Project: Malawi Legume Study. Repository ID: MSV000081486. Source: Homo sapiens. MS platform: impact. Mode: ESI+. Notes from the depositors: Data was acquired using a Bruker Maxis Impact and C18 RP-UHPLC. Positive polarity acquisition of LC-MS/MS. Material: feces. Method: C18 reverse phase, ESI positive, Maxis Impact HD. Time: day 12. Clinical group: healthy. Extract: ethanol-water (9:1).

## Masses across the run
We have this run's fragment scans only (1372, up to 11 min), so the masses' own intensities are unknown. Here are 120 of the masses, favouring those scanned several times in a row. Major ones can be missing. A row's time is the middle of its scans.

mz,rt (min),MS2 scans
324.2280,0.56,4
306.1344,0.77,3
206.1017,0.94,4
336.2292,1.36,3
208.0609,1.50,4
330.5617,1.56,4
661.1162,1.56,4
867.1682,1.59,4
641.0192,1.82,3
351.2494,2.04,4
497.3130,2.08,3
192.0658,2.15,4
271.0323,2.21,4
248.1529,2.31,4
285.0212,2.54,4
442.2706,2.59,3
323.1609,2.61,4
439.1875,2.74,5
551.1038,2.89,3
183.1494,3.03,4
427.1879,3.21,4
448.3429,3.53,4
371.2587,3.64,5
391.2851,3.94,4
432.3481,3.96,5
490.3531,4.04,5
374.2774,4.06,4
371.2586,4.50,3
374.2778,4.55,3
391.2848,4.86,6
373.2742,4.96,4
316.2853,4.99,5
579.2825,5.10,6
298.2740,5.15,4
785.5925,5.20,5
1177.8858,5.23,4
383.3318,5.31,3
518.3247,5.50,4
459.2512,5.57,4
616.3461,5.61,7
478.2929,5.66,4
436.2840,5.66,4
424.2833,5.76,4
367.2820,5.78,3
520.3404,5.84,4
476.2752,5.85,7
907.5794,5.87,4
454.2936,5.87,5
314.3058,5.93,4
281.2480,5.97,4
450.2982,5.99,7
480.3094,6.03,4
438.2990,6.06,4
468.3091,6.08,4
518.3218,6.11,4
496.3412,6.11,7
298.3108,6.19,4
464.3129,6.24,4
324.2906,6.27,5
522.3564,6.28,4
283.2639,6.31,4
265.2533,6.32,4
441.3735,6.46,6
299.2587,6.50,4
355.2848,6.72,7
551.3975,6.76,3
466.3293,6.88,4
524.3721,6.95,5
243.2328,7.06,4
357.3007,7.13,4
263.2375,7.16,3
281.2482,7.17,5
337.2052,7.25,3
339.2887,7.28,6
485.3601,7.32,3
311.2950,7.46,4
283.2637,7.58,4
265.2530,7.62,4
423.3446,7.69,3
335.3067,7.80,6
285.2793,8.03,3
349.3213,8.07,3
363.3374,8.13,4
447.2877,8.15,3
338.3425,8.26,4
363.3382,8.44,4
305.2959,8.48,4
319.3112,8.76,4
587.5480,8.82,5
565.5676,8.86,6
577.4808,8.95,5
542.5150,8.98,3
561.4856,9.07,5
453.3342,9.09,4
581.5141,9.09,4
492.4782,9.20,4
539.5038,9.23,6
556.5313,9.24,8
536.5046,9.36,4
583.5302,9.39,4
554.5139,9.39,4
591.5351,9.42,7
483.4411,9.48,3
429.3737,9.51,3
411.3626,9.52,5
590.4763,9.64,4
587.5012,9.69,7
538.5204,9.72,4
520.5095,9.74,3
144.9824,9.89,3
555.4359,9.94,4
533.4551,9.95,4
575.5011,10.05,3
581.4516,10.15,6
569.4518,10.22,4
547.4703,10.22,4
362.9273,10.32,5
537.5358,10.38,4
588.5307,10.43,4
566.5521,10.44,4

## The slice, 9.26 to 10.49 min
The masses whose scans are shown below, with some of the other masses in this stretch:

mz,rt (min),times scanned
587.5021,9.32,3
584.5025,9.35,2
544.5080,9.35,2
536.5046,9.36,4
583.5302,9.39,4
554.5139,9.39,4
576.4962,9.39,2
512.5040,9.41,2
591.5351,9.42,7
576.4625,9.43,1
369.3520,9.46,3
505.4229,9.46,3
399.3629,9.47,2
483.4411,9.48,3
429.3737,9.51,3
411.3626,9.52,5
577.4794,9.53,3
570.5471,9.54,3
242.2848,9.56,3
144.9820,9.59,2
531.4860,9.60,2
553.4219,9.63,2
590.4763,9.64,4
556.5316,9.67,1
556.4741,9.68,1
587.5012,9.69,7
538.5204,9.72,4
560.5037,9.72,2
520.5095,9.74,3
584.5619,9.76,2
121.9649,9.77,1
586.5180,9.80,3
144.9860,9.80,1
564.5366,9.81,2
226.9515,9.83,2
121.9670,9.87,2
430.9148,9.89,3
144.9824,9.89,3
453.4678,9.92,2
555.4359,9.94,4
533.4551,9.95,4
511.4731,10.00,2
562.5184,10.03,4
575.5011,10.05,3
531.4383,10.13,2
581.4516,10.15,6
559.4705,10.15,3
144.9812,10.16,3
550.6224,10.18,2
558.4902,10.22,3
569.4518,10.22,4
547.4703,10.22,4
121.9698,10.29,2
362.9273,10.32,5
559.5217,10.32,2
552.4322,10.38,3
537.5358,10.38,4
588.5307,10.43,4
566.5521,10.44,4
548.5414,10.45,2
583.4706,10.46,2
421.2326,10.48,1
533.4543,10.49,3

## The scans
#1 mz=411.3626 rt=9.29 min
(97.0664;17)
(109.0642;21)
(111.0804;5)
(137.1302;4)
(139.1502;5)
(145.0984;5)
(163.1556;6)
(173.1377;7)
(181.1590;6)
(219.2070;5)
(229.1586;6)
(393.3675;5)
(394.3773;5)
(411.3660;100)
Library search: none. Formula: undetermined. By mass alone: 163.1556 C6H19N4O+, 111.0804 C7H11O+.

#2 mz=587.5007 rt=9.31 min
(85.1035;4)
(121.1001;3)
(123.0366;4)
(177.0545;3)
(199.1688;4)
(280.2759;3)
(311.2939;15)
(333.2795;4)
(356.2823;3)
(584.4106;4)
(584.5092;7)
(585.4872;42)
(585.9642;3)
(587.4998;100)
Ion formula probably C36H68NaO4+. A better scan would help confirm this.

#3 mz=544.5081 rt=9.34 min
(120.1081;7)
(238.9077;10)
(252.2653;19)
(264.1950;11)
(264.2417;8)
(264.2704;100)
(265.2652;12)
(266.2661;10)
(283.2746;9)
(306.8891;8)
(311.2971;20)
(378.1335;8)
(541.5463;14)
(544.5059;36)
Ion formula probably C36H66NO2+.

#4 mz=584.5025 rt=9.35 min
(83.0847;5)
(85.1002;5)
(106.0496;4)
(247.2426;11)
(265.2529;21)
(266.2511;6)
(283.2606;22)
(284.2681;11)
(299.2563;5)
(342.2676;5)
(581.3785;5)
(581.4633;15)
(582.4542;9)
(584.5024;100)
Ion formula probably C36H67NNaO3+. Another ion of the same compound would help confirm this.

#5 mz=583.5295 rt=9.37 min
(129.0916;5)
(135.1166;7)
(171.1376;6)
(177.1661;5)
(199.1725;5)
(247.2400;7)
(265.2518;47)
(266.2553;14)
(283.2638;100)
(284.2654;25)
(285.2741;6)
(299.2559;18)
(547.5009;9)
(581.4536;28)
Likely formula C36H70O5 ([M+H]+, ion C36H71O5+). A better scan would help confirm this.
Chance of each structure for C36H70O5 [M+H]+:
12-(7-hydroxyoctadecanoyloxy)octadecanoic acid, CCCCCCCCCCCC(O)CCCCCC(=O)OC(CCCCCC)CCCCCCCCCCC(=O)O: 0.29
12-(12-hydroxyoctadecanoyloxy)octadecanoic acid, CCCCCCC(O)CCCCCCCCCCC(=O)OC(CCCCCC)CCCCCCCCCCC(=O)O: 0.13
2-(2-hexadecanoyloxyethoxy)ethyl hexadecanoate, CCCCCCCCCCCCCCCC(=O)OCCOCCOC(=O)CCCCCCCCCCCCCCC: 0.03
none of these: 0.55
Peaks:
m/z 129.0916 C7H13O2+
m/z 135.1166 C10H15+
m/z 171.1376 C10H19O2+
m/z 265.2518 C18H33O+
m/z 283.2638 C18H35O2+

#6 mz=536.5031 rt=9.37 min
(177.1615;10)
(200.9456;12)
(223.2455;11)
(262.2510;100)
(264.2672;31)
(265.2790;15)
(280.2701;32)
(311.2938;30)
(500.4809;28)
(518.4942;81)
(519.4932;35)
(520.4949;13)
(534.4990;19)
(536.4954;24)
The ion is C34H66NO3+.

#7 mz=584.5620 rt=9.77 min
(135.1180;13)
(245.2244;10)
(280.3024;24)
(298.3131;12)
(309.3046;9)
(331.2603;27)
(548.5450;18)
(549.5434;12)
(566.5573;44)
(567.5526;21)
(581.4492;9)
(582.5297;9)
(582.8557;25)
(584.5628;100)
Ion formula probably C36H74NO4+.

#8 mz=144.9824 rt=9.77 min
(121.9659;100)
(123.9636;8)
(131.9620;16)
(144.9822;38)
Reads as inorganic or metal-containing ion.

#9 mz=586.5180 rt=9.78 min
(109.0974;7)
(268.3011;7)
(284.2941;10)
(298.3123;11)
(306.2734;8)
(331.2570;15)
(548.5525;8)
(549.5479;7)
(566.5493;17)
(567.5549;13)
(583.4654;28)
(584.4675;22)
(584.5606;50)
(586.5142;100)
The ion is C36H69NNaO3+. Another ion of the same compound would help confirm this. Some main peaks are unassigned, so the spectrum may be mixed.

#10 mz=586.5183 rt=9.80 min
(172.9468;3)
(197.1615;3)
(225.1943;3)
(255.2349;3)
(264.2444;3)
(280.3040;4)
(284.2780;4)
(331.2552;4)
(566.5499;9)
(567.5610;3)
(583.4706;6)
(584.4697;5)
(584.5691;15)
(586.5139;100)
The ion is C36H69NNaO3+. Another ion of the same compound would help confirm this.

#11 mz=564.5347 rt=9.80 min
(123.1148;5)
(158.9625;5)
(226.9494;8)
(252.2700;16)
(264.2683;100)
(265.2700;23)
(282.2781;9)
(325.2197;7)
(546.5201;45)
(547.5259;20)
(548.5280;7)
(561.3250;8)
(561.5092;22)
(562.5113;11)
Fragments are those of a ceramide. Mass fits Cer 18:1;O2/18:1, C36H69NO3, as [M+H]+.
Peaks:
m/z 264.2683 C18H34N+
m/z 282.2781 C18H36NO+

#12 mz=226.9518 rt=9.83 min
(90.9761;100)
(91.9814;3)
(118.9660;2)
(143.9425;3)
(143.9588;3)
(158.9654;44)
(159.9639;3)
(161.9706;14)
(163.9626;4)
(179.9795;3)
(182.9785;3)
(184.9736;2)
Reads as salt cluster ion.

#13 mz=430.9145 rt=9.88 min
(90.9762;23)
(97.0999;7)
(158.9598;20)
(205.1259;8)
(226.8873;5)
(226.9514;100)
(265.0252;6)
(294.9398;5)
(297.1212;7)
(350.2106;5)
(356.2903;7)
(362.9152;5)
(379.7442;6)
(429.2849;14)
Reads as salt cluster ion.

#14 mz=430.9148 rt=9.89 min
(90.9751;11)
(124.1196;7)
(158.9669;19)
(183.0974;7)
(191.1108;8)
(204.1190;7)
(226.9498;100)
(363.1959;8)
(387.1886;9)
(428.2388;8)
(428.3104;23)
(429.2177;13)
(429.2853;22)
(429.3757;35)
Reads as salt cluster ion. A better scan would help confirm this.

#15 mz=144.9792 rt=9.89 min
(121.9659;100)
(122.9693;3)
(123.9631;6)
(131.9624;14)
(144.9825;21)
Reads as inorganic or metal-containing ion.

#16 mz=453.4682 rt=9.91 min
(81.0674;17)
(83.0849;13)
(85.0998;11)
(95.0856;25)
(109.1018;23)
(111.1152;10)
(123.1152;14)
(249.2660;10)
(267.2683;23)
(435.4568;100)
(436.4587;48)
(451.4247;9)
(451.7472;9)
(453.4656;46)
Ion formula probably C30H61O2+.
Chance of each structure for C30H60O2 [M+H]+:
FA 30:0, CCCCCCCCCCCCCCCCCCCCCCCCCCCCCC(=O)O: 0.07
27-hydroxytriacontan-6-one, CCCCCC(=O)CCCCCCCCCCCCCCCCCCCCC(O)CCC: 0.04
none of these: 0.89
Peaks:
m/z 83.0849 C6H11+
m/z 95.0856 C7H11+
m/z 109.1018 C8H13+
m/z 267.2683 C18H35O+
m/z 435.4568 C30H59O+ loss of H2O
m/z 453.4656 C30H61O2+ precursor

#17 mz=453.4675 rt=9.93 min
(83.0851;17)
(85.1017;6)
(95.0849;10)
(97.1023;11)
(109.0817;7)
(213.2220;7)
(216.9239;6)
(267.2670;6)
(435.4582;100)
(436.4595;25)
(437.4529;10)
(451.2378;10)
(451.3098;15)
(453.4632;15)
Ion formula probably C30H61O2+.

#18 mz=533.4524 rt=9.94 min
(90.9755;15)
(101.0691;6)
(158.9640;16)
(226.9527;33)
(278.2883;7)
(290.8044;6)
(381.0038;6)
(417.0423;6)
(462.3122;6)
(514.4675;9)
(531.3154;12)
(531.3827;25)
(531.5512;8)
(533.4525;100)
Ion formula probably C32H62NaO4+. Another ion of the same compound would help confirm this.

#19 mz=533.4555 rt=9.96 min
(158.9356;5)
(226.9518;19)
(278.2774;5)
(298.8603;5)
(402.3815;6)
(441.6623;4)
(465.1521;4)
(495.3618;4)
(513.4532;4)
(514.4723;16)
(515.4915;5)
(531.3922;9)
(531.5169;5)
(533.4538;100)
The ion is C32H62NaO4+. Another ion of the same compound would help confirm this.

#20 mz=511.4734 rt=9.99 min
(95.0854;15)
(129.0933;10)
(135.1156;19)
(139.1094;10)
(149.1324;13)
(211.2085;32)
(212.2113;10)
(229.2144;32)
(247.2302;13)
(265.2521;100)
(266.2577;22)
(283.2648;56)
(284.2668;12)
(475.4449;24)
Ion formula probably C32H63O4+.

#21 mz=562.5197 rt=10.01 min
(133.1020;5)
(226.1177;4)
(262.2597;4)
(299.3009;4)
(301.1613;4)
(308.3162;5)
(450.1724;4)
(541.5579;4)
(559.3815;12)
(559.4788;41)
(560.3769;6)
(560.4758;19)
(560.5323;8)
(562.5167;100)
The ion is C36H68NO3+. A better scan would help confirm this.

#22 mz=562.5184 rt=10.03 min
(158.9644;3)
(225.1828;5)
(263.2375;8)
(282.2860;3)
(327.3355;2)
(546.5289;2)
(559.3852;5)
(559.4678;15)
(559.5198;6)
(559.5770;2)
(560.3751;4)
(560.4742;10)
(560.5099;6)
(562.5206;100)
Ion formula probably C36H68NO3+. A better scan would help confirm this.

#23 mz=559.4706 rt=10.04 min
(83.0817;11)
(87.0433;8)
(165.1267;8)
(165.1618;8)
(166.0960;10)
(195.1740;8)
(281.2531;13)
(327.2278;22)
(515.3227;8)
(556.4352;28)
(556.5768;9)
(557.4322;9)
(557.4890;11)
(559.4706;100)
Ion formula probably C36H63O4+. A better scan would help confirm this.

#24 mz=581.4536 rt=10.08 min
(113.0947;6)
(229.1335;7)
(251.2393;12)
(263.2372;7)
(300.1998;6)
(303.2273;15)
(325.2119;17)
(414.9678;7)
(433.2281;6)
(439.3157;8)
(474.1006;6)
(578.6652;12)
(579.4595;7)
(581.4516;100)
Ion formula probably C36H62NaO4+. A better scan would help confirm this.

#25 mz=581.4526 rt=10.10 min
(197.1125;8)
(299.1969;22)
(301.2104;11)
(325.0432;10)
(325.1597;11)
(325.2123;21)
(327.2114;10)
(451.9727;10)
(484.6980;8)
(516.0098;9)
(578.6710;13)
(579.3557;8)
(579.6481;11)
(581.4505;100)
Ion formula probably C36H62NaO4+. A better scan would help confirm this.

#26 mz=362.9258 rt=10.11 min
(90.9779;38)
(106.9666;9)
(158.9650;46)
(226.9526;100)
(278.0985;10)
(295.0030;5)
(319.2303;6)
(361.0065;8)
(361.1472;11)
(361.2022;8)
Reads as salt cluster ion.

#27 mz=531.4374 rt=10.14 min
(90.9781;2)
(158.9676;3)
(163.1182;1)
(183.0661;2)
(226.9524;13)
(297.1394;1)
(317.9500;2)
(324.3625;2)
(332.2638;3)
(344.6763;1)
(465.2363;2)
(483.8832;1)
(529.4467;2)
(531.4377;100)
Ion formula probably C32H60NaO4+. Another ion of the same compound would help confirm this.

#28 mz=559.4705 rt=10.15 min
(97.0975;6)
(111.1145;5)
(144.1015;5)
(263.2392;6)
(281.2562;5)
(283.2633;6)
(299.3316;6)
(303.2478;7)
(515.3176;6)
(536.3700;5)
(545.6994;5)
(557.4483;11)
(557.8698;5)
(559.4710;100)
Ion formula probably C36H63O4+. A better scan would help confirm this.

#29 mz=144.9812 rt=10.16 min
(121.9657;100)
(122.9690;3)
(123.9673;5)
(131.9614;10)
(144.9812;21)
Reads as inorganic or metal-containing ion.

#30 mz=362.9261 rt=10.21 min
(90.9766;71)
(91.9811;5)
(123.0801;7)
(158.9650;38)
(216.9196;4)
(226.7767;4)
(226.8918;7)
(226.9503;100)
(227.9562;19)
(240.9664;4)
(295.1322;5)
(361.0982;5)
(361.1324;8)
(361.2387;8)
Reads as salt cluster ion.

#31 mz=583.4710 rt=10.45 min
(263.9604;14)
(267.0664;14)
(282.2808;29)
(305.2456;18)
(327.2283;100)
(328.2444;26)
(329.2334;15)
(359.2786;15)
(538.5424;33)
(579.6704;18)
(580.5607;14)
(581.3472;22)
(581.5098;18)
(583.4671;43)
Ion formula probably C36H64NaO4+. Some main peaks are unassigned, so the spectrum may be mixed.

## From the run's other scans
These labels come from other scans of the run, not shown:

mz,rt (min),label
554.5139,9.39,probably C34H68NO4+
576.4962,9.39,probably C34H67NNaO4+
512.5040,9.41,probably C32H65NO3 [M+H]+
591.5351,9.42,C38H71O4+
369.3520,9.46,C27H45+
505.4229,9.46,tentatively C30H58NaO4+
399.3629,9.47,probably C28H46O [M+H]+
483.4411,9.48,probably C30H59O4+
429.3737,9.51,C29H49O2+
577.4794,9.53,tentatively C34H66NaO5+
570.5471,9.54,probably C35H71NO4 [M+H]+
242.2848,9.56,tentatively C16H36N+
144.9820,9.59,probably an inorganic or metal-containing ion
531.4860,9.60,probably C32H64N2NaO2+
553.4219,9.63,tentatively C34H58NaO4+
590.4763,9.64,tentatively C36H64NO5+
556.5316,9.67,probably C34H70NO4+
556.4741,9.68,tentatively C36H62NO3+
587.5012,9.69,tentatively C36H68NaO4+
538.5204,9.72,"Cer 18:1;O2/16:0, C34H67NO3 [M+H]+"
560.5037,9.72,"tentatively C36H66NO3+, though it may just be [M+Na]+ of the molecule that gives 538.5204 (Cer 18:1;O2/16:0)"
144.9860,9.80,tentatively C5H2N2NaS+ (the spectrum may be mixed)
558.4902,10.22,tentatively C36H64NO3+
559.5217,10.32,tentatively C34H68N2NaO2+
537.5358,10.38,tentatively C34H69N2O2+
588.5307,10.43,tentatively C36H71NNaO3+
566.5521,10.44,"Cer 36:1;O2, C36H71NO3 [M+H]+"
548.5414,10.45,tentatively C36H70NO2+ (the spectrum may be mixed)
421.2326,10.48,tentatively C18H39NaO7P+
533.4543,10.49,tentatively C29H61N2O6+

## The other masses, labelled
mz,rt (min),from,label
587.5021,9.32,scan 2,tentatively C36H68NaO4+
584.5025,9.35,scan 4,tentatively C36H67NNaO3+
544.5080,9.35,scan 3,tentatively C36H66NO2+
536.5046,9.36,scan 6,probably C34H66NO3+
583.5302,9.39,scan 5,probably C36H70O5 [M+H]+
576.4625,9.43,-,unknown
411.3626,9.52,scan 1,unknown
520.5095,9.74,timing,probably [M+H-H2O]+ of the molecule that gives 538.5204 (Cer 18:1;O2/16:0)
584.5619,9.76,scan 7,tentatively C36H74NO4+
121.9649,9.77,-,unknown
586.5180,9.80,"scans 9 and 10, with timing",probably [M+Na]+ of the molecule that gives 564.5366 (Cer 18:1;O2/18:1)
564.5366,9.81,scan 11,"Cer 18:1;O2/18:1, C36H69NO3 [M+H]+"
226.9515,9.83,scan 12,probably a salt cluster ion
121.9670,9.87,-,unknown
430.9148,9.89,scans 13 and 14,probably a salt cluster ion
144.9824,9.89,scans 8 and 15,probably an inorganic or metal-containing ion
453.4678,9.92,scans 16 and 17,tentatively C30H61O2+
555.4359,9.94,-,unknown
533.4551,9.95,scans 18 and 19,tentatively C32H62NaO4+
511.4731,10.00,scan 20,tentatively C32H63O4+
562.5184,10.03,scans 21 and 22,probably C36H68NO3+
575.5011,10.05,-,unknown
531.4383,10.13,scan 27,tentatively C32H60NaO4+
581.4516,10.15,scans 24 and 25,tentatively C36H62NaO4+
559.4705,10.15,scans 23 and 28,tentatively C36H63O4+
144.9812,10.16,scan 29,probably an inorganic or metal-containing ion
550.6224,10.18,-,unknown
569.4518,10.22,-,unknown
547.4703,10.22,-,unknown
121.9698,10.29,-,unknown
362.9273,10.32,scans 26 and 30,probably a salt cluster ion
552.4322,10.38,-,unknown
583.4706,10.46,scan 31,tentatively C36H64NaO4+ (the spectrum may be mixed)

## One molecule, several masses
- At 9.72 min, 2 masses probably come from one molecule, Cer 18:1;O2/16:0 (C34H67NO3): 538.5204 [M+H]+ and 520.5095 [M+H-H2O]+.
- At 9.81 min, 2 masses probably come from one molecule, Cer 18:1;O2/18:1 (C36H69NO3): 564.5366 [M+H]+ and 586.5180 [M+Na]+.